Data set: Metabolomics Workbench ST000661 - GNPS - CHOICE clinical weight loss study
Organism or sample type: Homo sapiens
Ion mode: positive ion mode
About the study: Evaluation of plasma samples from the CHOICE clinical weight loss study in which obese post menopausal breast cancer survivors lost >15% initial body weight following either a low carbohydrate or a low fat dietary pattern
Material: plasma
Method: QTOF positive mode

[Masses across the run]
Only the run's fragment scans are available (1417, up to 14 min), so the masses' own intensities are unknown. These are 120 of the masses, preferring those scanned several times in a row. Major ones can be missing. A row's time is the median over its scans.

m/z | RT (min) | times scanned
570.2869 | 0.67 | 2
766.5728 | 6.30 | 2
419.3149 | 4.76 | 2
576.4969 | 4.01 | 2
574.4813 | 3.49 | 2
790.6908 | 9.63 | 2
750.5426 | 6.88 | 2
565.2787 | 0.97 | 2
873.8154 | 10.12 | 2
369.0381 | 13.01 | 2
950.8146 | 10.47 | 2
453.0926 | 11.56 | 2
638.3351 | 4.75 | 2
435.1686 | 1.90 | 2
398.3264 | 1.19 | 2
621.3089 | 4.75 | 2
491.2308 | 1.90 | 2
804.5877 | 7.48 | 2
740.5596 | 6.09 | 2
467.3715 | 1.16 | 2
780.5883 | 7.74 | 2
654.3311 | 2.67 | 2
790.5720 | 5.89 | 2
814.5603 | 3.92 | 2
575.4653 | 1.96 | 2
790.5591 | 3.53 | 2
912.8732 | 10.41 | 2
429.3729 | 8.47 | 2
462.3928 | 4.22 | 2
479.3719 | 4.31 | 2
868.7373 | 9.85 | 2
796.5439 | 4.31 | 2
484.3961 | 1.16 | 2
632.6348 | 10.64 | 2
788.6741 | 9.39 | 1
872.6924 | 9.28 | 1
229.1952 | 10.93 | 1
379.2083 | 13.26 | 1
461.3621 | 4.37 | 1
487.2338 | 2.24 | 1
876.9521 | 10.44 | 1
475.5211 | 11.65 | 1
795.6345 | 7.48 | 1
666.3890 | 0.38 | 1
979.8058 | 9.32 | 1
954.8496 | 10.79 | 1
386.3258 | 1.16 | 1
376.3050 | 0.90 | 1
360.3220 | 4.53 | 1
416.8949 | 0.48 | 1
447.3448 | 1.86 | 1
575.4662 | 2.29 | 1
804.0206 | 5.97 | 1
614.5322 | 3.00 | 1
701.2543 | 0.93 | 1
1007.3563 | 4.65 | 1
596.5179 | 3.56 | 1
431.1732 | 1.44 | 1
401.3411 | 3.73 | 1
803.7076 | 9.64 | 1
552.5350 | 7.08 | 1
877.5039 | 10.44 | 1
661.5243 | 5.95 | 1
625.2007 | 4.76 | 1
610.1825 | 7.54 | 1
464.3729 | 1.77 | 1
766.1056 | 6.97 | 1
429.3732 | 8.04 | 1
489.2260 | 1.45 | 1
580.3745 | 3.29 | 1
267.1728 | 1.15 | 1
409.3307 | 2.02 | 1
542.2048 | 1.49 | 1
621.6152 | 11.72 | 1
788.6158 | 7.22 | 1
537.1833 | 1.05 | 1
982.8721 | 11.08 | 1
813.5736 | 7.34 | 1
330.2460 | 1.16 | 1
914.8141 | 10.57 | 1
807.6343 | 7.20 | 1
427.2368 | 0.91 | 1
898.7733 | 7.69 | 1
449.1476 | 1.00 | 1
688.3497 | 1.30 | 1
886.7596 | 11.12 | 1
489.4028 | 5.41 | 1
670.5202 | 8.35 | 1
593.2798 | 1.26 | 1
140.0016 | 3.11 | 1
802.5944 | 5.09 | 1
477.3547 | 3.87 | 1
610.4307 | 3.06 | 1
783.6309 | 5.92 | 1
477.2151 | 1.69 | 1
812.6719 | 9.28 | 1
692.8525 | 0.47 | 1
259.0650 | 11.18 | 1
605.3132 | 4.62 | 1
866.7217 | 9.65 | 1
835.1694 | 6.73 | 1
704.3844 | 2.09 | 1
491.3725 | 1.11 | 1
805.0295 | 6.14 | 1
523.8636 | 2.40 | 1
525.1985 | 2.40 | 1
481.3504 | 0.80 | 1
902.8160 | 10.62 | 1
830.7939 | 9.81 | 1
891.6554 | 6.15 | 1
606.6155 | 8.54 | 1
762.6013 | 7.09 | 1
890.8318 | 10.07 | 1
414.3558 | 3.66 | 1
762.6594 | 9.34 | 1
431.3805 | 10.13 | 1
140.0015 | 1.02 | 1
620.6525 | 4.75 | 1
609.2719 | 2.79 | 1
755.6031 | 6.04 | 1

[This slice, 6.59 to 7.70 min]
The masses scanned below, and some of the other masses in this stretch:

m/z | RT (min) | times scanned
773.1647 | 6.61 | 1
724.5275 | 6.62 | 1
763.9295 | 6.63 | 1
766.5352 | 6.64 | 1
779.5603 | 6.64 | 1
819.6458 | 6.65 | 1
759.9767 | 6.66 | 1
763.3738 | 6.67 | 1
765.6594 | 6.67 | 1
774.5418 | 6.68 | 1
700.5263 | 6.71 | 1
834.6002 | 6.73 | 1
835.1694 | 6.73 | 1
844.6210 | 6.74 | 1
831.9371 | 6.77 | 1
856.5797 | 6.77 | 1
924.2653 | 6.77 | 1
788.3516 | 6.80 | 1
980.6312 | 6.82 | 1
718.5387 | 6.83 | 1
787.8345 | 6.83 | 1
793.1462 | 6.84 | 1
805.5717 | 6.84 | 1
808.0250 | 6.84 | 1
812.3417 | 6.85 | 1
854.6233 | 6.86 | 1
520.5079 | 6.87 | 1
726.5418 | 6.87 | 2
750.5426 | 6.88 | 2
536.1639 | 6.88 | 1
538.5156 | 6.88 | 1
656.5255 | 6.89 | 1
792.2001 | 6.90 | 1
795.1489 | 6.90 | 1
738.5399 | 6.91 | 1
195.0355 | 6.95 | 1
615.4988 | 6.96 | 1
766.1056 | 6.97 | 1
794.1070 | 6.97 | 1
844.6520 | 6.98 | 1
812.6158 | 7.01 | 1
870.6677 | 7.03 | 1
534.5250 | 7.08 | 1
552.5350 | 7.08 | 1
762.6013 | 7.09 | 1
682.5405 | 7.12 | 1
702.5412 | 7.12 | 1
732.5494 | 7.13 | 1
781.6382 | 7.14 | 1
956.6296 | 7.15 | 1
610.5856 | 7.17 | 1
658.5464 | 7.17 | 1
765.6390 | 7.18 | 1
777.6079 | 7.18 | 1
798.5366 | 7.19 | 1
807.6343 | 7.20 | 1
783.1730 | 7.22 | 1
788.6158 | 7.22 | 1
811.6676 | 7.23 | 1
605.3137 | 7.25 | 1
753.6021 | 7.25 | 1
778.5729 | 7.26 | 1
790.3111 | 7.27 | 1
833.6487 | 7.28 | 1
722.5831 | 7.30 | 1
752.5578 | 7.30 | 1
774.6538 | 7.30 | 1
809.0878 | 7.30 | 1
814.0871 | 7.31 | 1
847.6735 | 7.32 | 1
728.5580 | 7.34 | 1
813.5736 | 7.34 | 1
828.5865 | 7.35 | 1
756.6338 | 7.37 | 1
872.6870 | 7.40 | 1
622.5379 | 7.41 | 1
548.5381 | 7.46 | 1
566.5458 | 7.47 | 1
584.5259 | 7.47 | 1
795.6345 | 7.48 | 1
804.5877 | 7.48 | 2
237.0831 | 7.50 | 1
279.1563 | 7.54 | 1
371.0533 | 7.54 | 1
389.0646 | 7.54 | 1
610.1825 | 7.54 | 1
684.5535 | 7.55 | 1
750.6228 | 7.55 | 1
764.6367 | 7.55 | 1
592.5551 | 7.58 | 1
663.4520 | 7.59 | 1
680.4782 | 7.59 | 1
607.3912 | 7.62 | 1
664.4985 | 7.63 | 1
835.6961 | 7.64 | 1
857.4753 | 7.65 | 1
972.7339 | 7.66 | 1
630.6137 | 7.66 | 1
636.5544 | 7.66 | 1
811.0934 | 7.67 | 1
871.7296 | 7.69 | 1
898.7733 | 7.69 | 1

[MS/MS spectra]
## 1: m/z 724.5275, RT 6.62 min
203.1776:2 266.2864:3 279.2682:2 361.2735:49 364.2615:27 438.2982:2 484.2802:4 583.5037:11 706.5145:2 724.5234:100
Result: Tentatively the lipid PE O-36:5 (C41H74NO7P, [M+H]+). (p = 0.59).
Peak assignments:
279.2682 C19H35O+
361.2735 C23H37O3+
484.2802 C25H43NO6P+
724.5234 C41H75NO7P+ precursor

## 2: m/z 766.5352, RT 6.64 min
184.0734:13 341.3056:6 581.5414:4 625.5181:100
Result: The ion is C43H77NO8P+. (p = 1.00).
Peak assignments:
184.0734 C5H15NO4P+
341.3056 C21H41O3+
625.5181 C41H69O4+

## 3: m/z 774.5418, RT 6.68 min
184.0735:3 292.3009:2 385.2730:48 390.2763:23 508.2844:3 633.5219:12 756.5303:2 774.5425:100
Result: The ion is C45H77NO7P+. (p = 1.00).
Peak assignments:
184.0735 C5H15NO4P+
292.3009 C20H38N+
390.2763 C20H41NO4P+
508.2844 C27H43NO6P+
774.5425 C45H77NO7P+ precursor

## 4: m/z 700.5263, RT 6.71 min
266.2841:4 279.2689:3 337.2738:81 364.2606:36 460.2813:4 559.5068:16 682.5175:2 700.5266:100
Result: Tentatively the lipid PE O-34:3 (C39H74NO7P, [M+H]+). (p = 0.58).
Peak assignments:
266.2841 C18H36N+
337.2738 C21H37O3+
364.2606 C18H39NO4P+
460.2813 C23H43NO6P+
559.5068 C37H67O3+
700.5266 C39H75NO7P+ precursor

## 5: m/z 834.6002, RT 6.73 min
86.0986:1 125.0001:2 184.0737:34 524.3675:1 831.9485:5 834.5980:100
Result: PC 40:6, C48H84NO8P, [M+H]+; phosphatidylcholine by its class-specific fragments.
Peak assignments:
125.0001 C2H6O4P+
184.0737 C5H15NO4P+
834.5980 C48H85NO8P+ precursor

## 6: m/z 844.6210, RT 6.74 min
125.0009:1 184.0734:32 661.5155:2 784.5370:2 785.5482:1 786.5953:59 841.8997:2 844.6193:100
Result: Likely formula C48H88NO7P ([M+Na]+, ion C48H88NNaO7P+). (p = 0.80). Class: Glycerophospholipids.
Peak assignments:
786.5953 C48H83O6P+•
844.6193 C48H88NNaO7P+ precursor

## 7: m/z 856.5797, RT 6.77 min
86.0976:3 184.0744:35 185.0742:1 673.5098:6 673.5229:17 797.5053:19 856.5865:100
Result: Elutes with scan 5, and the two masses fit one molecule, C48H84NO8P, as [M+H]+ there and [M+Na]+ here. So this ion is probably C48H84NNaO8P+.

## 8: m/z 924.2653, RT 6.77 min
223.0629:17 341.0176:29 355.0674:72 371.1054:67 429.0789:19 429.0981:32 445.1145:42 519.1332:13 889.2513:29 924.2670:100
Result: Likely siloxane background ion. (p = 0.95)

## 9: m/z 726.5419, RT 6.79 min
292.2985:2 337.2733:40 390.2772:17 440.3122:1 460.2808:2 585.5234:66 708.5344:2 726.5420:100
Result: Lipid PE O-36:4 (C41H76NO7P, [M+H]+); chains and positions are not fixed. (p = 0.99).
Peak assignments:
337.2733 C21H37O3+
585.5234 C39H69O3+
726.5420 C41H77NO7P+ precursor

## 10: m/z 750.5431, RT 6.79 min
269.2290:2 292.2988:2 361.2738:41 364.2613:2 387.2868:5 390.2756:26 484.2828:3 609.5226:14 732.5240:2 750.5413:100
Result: Likely formula C43H76NO7P ([M+H]+, ion C43H77NO7P+). (p = 0.99).
Peak assignments:
292.2988 C20H38N+
361.2738 C23H37O3+
364.2613 C18H39NO4P+
390.2756 C20H41NO4P+
484.2828 C25H43NO6P+
750.5413 C43H77NO7P+ precursor

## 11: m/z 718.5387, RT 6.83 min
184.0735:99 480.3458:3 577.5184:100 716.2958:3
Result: The ion is C39H77NO8P+. (p = 0.99). Class: Glycerophospholipids.
Peak assignments:
184.0735 C5H15NO4P+
577.5184 C37H69O4+

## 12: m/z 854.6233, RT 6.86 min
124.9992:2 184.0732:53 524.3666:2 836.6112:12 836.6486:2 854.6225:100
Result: Probably PC 40:4;O, C48H88NO9P, as [M+H]+. This scan alone may not settle the call. (p = 0.75).
Peak assignments:
184.0732 C5H15NO4P+
854.6225 C48H89NO9P+ precursor

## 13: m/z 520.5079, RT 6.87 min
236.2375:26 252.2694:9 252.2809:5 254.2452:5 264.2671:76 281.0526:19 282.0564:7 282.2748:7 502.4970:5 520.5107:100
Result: Tentative composition C34H66NO2+. This ion alone may not settle the call.

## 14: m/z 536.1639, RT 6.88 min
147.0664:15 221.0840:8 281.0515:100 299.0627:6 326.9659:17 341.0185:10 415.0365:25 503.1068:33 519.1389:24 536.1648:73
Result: Likely siloxane background ion. (p = 0.95)

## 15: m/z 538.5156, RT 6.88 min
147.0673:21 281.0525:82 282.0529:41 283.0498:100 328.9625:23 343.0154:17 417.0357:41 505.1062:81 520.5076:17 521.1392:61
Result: The ion is C34H68NO3+. Some main peaks are unassigned, so the spectrum may be mixed.

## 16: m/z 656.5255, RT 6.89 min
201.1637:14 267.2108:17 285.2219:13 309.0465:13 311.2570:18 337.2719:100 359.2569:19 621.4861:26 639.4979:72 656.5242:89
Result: [M+NH4]+ of DG 18:2_20:5, C41H66O5 (rule-based lipid annotation). Chain lengths come from the fragments; sn-positions and double-bond positions are open.
Peak assignments:
201.1637 C15H21+
267.2108 C20H27+
285.2219 C20H29O+
311.2570 C19H35O3+
359.2569 C23H35O3+
621.4861 C41H65O4+ loss of H2O + NH3
639.4979 C41H67O5+ loss of NH3
656.5242 C41H70NO5+ precursor

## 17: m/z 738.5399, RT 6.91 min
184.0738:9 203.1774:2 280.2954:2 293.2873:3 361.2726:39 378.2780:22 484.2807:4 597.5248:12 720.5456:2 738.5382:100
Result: Level 4: C42H77NO7P+.
Peak assignments:
184.0738 C5H15NO4P+
361.2726 C23H37O3+
484.2807 C25H43NO6P+
597.5248 C40H69O3+
738.5382 C42H77NO7P+ precursor

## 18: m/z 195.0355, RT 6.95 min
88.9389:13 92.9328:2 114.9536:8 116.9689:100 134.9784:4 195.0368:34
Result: Likely inorganic or metal-containing ion. (p = 0.80)

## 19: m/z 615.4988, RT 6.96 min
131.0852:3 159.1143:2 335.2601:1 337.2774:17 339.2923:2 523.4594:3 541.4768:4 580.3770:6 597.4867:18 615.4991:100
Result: Tentative composition C39H67O5+. This ion alone may not settle the call.

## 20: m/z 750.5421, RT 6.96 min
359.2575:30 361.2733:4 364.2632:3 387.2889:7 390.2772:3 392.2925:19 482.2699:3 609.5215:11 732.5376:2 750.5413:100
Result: Lipid PE O-38:6 (C43H76NO7P, [M+H]+); chains and positions are not fixed. (p = 0.98).
Peak assignments:
359.2575 C23H35O3+
361.2733 C23H37O3+
364.2632 C25H34NO+
387.2889 C25H39O3+
392.2925 C20H43NO4P+
750.5413 C43H77NO7P+ precursor

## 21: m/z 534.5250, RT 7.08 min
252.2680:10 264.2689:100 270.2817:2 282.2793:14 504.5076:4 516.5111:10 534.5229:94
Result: The ion is C35H68NO2+. (p = 1.00).
Peak assignments:
252.2680 C17H34N+
264.2689 C18H34N+
282.2793 C18H36NO+
534.5229 C35H68NO2+ precursor

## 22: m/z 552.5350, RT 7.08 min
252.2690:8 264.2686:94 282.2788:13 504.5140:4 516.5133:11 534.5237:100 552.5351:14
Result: Cer 18:1;O2/17:0, C35H69NO3, [M+H]+; ceramide by its class-specific fragments.
Peak assignments:
252.2690 C17H34N+
264.2686 C18H34N+
282.2788 C18H36NO+
516.5133 C35H66NO+ loss of 2 H2O
534.5237 C35H68NO2+ loss of H2O
552.5351 C35H70NO3+ precursor

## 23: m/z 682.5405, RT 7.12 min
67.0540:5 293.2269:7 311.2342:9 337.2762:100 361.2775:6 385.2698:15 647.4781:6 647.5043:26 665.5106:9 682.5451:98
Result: Precursor loses H2O + NH3 to 647.5043. No formula scored well. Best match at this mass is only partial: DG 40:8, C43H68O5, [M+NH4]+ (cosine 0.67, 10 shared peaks).

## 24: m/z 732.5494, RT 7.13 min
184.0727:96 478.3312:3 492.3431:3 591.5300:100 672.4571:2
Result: Tentative composition C40H79NO8P+. This scan alone may not settle the call.

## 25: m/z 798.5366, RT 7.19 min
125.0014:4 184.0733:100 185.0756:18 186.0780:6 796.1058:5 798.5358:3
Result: Tentative composition C45H78NNaO7P+. This ion alone may not settle the call. (p = 0.86)

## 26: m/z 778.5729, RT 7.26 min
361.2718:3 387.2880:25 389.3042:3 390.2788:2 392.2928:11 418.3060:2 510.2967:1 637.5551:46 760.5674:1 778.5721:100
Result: Tentatively the lipid PE O-40:6 (C45H80NO7P, [M+H]+). (p = 0.55).
Peak assignments:
387.2880 C25H39O3+
389.3042 C25H41O3+
418.3060 C22H45NO4P+
637.5551 C43H73O3+
778.5721 C45H81NO7P+ precursor

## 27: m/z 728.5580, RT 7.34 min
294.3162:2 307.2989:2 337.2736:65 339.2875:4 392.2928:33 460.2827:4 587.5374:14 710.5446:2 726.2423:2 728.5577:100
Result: Tentatively the lipid PE O-36:3 (C41H78NO7P, [M+H]+). (p = 0.52).
Peak assignments:
337.2736 C21H37O3+
460.2827 C23H43NO6P+
587.5374 C39H71O3+
728.5577 C41H79NO7P+ precursor

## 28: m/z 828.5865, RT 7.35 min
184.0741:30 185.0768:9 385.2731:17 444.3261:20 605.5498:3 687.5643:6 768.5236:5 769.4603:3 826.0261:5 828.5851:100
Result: Tentative composition C49H83NO7P+. (p = 0.70).
Peak assignments:
184.0741 C5H15NO4P+
605.5498 C39H73O4+
828.5851 C49H83NO7P+ precursor

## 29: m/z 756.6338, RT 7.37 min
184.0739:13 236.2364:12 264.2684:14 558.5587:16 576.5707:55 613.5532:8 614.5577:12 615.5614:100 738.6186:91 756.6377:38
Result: The ion is C44H86NO8+. This scan alone may not settle the call.

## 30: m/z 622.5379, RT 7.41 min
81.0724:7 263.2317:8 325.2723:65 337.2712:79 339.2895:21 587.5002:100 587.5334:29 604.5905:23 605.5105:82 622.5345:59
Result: Fragments are those of a diacylglycerol. Mass fits DG 17:1_18:2, C38H68O5, as [M+NH4]+.
Peak assignments:
325.2723 C20H37O3+
339.2895 C21H39O3+
622.5345 C38H72NO5+ precursor

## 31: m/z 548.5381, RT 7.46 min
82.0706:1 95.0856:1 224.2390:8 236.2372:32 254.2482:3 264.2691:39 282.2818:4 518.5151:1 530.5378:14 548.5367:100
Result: The ion is C36H70NO2+. (p = 1.00).
Peak assignments:
236.2372 C16H30N+
254.2482 C16H32NO+
264.2691 C18H34N+
548.5367 C36H70NO2+ precursor

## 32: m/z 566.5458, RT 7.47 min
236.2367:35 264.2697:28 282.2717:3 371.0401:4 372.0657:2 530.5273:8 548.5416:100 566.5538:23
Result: Tentatively the lipid Cer 36:1;O2 (C36H71NO3, [M+H]+). (p = 0.63).
Peak assignments:
236.2367 C16H30N+
264.2697 C18H34N+
530.5273 C36H68NO+ loss of 2 H2O
548.5416 C36H70NO2+ loss of H2O
566.5538 C36H72NO3+ precursor

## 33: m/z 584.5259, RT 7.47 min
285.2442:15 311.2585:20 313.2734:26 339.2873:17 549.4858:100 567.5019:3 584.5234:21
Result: DG 32:1, C35H66O5, [M+NH4]+; diacylglycerol by its class-specific fragments.
Peak assignments:
285.2442 C20H31N+•
311.2585 C19H35O3+
313.2734 C19H37O3+
549.4858 C35H65O4+ loss of H2O + NH3
584.5234 C35H70NO5+ precursor

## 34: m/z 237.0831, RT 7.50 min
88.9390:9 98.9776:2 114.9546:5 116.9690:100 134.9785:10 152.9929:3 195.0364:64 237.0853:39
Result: Likely inorganic or metal-containing ion. (p = 0.93)

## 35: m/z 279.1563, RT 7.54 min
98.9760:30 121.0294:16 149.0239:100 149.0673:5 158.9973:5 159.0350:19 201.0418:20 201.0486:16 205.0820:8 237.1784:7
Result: Reads as calcium adduct ion (CaC10H27N2O4+). (p = 0.73)

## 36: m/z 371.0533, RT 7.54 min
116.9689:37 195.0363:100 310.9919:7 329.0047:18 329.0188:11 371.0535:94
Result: Likely metal adduct ion. (p = 0.78)

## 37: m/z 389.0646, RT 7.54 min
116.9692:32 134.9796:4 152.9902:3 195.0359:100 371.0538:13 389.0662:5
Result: Possibly a dimer of the ion at 195.0359. Precursor loses H2O to 371.0538. Tentative formulas, best first: C19H13F3N2O2P+, score 0.47. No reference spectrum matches.

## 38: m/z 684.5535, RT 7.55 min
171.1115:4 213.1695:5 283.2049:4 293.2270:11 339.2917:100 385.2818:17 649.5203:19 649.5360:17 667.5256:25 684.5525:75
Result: The ion is C43H74NO5+. (p = 1.00).
Peak assignments:
283.2049 C20H27O+
293.2270 C22H29+
339.2917 C24H37N+•
649.5203 C43H69O4+ loss of H2O + NH3
684.5525 C43H74NO5+ precursor

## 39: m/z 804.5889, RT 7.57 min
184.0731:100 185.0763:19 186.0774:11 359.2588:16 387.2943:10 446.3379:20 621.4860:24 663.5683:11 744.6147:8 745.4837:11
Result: Tentative composition C47H83NO7P+. (p = 0.76).
Peak assignments:
184.0731 C5H15NO4P+
359.2588 C23H35O3+
446.3379 C24H49NO4P+

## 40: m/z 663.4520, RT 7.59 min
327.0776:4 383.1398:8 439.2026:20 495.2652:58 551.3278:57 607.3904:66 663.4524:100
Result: C42H63O4P, seen as [M+H]+. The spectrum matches Tris(2,4-di-tert-butylphenyl)phosphate, CC(C)(C)c1ccc(OP(=O)(Oc2ccc(C(C)(C)C)cc2C(C)(C)C)Oc2ccc(C(C)(C)C)cc2C(C)(C)C)c(C(C)(C)C)c1 (MSI level 2).
Peak assignments:
383.1398 C22H24O4P+
439.2026 C26H32O4P+
495.2652 C30H40O4P+
551.3278 C34H48O4P+
607.3904 C38H56O4P+ loss of C4H8
663.4524 C42H64O4P+ precursor

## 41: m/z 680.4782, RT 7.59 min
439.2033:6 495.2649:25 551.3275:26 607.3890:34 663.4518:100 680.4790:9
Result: Appears at about the same time as scan 40, and the two masses fit one molecule, C42H63O4P, as [M+H]+ there and [M+NH4]+ here. [M+NH4]+ of C42H63O4P, probably Tris(2,4-di-tert-butylphenyl)phosphate, CC(C)(C)c1ccc(OP(=O)(Oc2ccc(C(C)(C)C)cc2C(C)(C)C)Oc2ccc(C(C)(C)C)cc2C(C)(C)C)c(C(C)(C)C)c1. (p = 0.73).
Peak assignments:
439.2033 C26H32O4P+
495.2649 C30H40O4P+
551.3275 C34H48O4P+
607.3890 C38H56O4P+ loss of C4H11N
663.4518 C42H64O4P+ loss of NH3
680.4790 C42H67NO4P+ precursor
Chance of each structure for C42H63O4P [M+NH4]+:
Tris(2,4-di-tert-butylphenyl)phosphate, CC(C)(C)c1ccc(OP(=O)(Oc2ccc(C(C)(C)C)cc2C(C)(C)C)Oc2ccc(C(C)(C)C)cc2C(C)(C)C)c(C(C)(C)C)c1 73%
tris(3,5-ditert-butylphenyl) phosphate, CC(C)(C)c1cc(OP(=O)(Oc2cc(C(C)(C)C)cc(C(C)(C)C)c2)Oc2cc(C(C)(C)C)cc(C(C)(C)C)c2)cc(C(C)(C)C)c1 4%
not listed 23%

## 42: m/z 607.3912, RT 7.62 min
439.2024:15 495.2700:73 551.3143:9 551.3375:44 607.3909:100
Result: Tentative composition C38H56O4P+. This scan alone may not settle the call.

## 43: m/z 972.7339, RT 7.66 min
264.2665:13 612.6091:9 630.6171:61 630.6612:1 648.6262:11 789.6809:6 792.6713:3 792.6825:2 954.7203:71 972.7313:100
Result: Tentatively the lipid Hex2Cer 42:2;O2 (C54H101NO13, [M+H]+). (p = 0.58).
Peak assignments:
612.6091 C42H78NO+
630.6171 C42H80NO2+
648.6262 C42H82NO3+
789.6809 C46H93O9+
954.7203 C54H100NO12+ loss of H2O
972.7313 C54H102NO13+ precursor

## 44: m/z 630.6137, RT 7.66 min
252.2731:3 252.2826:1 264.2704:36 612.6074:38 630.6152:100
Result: Tentative composition C42H80NO2+. This scan alone may not settle the call. (p = 0.73).
Peak assignments:
612.6074 C42H78NO+ loss of H2O
630.6152 C42H80NO2+ precursor

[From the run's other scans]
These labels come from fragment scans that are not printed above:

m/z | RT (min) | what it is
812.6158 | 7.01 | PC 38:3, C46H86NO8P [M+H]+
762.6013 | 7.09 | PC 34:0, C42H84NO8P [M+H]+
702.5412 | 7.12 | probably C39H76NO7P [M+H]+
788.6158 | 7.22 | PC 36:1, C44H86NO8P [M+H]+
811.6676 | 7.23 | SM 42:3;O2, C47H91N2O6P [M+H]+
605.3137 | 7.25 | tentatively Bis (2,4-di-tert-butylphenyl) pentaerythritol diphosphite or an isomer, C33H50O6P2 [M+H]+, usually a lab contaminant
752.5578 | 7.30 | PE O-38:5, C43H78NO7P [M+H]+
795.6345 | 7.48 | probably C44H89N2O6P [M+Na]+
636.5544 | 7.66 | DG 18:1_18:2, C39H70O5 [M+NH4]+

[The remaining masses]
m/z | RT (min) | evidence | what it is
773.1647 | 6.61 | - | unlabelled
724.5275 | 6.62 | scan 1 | tentatively PE O-36:5, C41H74NO7P [M+H]+
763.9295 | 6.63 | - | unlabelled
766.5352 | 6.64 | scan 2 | C43H77NO8P+
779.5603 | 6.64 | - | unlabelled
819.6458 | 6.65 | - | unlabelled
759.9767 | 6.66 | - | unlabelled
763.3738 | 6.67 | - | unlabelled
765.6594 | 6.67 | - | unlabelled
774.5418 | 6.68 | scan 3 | C45H77NO7P+
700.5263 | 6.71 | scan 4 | tentatively PE O-34:3, C39H74NO7P [M+H]+
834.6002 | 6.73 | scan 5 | PC 40:6, C48H84NO8P [M+H]+
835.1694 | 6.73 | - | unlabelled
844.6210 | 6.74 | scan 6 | probably C48H88NO7P [M+Na]+
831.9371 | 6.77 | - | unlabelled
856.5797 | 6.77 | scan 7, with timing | probably [M+Na]+ of the molecule that gives 834.6002 (PC 40:6)
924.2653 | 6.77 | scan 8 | probably a siloxane background ion
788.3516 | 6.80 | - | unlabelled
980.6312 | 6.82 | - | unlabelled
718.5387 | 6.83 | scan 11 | C39H77NO8P+
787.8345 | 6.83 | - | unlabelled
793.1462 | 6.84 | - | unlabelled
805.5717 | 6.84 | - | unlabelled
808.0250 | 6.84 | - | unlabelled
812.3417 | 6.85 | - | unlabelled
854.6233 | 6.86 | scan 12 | likely PC 40:4;O, C48H88NO9P [M+H]+
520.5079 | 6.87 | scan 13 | tentatively C34H66NO2+
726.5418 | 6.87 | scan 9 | PE O-36:4, C41H76NO7P [M+H]+
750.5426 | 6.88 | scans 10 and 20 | PE O-38:6, C43H76NO7P [M+H]+
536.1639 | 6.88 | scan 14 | probably a siloxane background ion
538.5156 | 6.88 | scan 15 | probably C34H68NO3+ (the spectrum may be mixed)
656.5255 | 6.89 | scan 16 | DG 18:2_20:5, C41H66O5 [M+NH4]+
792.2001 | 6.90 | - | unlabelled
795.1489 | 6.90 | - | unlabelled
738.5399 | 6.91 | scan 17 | C42H77NO7P+
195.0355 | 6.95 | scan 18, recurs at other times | probably an inorganic or metal-containing ion (perhaps background, or a peak's tail)
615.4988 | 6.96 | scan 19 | tentatively C39H67O5+
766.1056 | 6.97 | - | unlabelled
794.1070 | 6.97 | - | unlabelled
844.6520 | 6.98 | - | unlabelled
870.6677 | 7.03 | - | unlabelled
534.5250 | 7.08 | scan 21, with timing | probably [M+H-H2O]+ of the molecule that gives 552.5350 (Cer 18:1;O2/17:0)
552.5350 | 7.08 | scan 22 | Cer 18:1;O2/17:0, C35H69NO3 [M+H]+
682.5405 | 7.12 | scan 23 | unlabelled
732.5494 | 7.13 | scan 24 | tentatively C40H79NO8P+
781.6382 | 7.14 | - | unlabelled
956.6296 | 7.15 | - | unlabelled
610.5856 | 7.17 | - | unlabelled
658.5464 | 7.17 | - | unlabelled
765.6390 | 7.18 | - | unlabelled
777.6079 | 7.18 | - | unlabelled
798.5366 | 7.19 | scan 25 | tentatively C45H78NNaO7P+
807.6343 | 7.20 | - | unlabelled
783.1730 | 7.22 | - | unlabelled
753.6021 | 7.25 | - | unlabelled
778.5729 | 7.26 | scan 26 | tentatively PE O-40:6, C45H80NO7P [M+H]+
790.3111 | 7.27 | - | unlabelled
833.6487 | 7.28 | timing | probably [M+Na]+ of the molecule that gives 811.6676 (SM 42:3;O2)
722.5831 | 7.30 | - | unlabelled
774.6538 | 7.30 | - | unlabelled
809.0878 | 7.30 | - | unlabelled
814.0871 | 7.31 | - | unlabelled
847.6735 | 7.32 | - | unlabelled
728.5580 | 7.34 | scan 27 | tentatively PE O-36:3, C41H78NO7P [M+H]+
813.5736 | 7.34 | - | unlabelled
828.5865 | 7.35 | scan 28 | tentatively C49H83NO7P+
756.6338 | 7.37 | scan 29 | probably C44H86NO8+
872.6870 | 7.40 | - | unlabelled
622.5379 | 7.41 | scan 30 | DG 17:1_18:2, C38H68O5 [M+NH4]+
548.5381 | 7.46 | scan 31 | C36H70NO2+
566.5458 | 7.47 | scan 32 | tentatively Cer 36:1;O2, C36H71NO3 [M+H]+
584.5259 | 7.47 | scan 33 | DG 32:1, C35H66O5 [M+NH4]+
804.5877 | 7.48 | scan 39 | tentatively C47H83NO7P+
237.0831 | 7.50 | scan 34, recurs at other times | probably an inorganic or metal-containing ion (perhaps background, or a peak's tail)
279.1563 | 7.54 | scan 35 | probably a calcium adduct ion
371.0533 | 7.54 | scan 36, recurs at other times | probably a metal adduct ion (perhaps background, or a peak's tail)
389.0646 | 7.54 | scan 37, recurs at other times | unlabelled (perhaps background, or a peak's tail)
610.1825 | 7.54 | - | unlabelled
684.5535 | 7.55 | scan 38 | C43H74NO5+
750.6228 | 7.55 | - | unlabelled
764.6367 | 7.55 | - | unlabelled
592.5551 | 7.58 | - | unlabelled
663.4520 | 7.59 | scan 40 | putatively Tris(2,4-di-tert-butylphenyl)phosphate, C42H63O4P [M+H]+, usually a lab contaminant
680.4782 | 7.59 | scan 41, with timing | probably [M+NH4]+ of the molecule that gives 663.4520 (putatively Tris(2,4-di-tert-butylphenyl)phosphate), usually a lab contaminant
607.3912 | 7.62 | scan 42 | tentatively C38H56O4P+
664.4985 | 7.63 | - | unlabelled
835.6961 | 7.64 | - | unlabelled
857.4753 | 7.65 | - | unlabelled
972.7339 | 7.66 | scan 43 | tentatively Hex2Cer 42:2;O2, C54H101NO13 [M+H]+
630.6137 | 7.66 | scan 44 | tentatively C42H80NO2+
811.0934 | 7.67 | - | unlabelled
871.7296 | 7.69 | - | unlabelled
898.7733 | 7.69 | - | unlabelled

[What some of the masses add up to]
- At 6.73 min, 2 masses probably come from one molecule, PC 40:6 (C48H84NO8P): 834.6002 [M+H]+ and 856.5797 [M+Na]+.
- At 7.08 min, 2 masses probably come from one molecule, Cer 18:1;O2/17:0 (C35H69NO3): 552.5350 [M+H]+ and 534.5250 [M+H-H2O]+.
- At 7.23 min, 2 masses probably come from one molecule, SM 42:3;O2 (C47H91N2O6P): 811.6676 [M+H]+ and 833.6487 [M+Na]+.
- At 7.59 min, 2 masses probably come from one molecule, putatively Tris(2,4-di-tert-butylphenyl)phosphate (C42H63O4P), usually a lab contaminant: 663.4520 [M+H]+ and 680.4782 [M+NH4]+.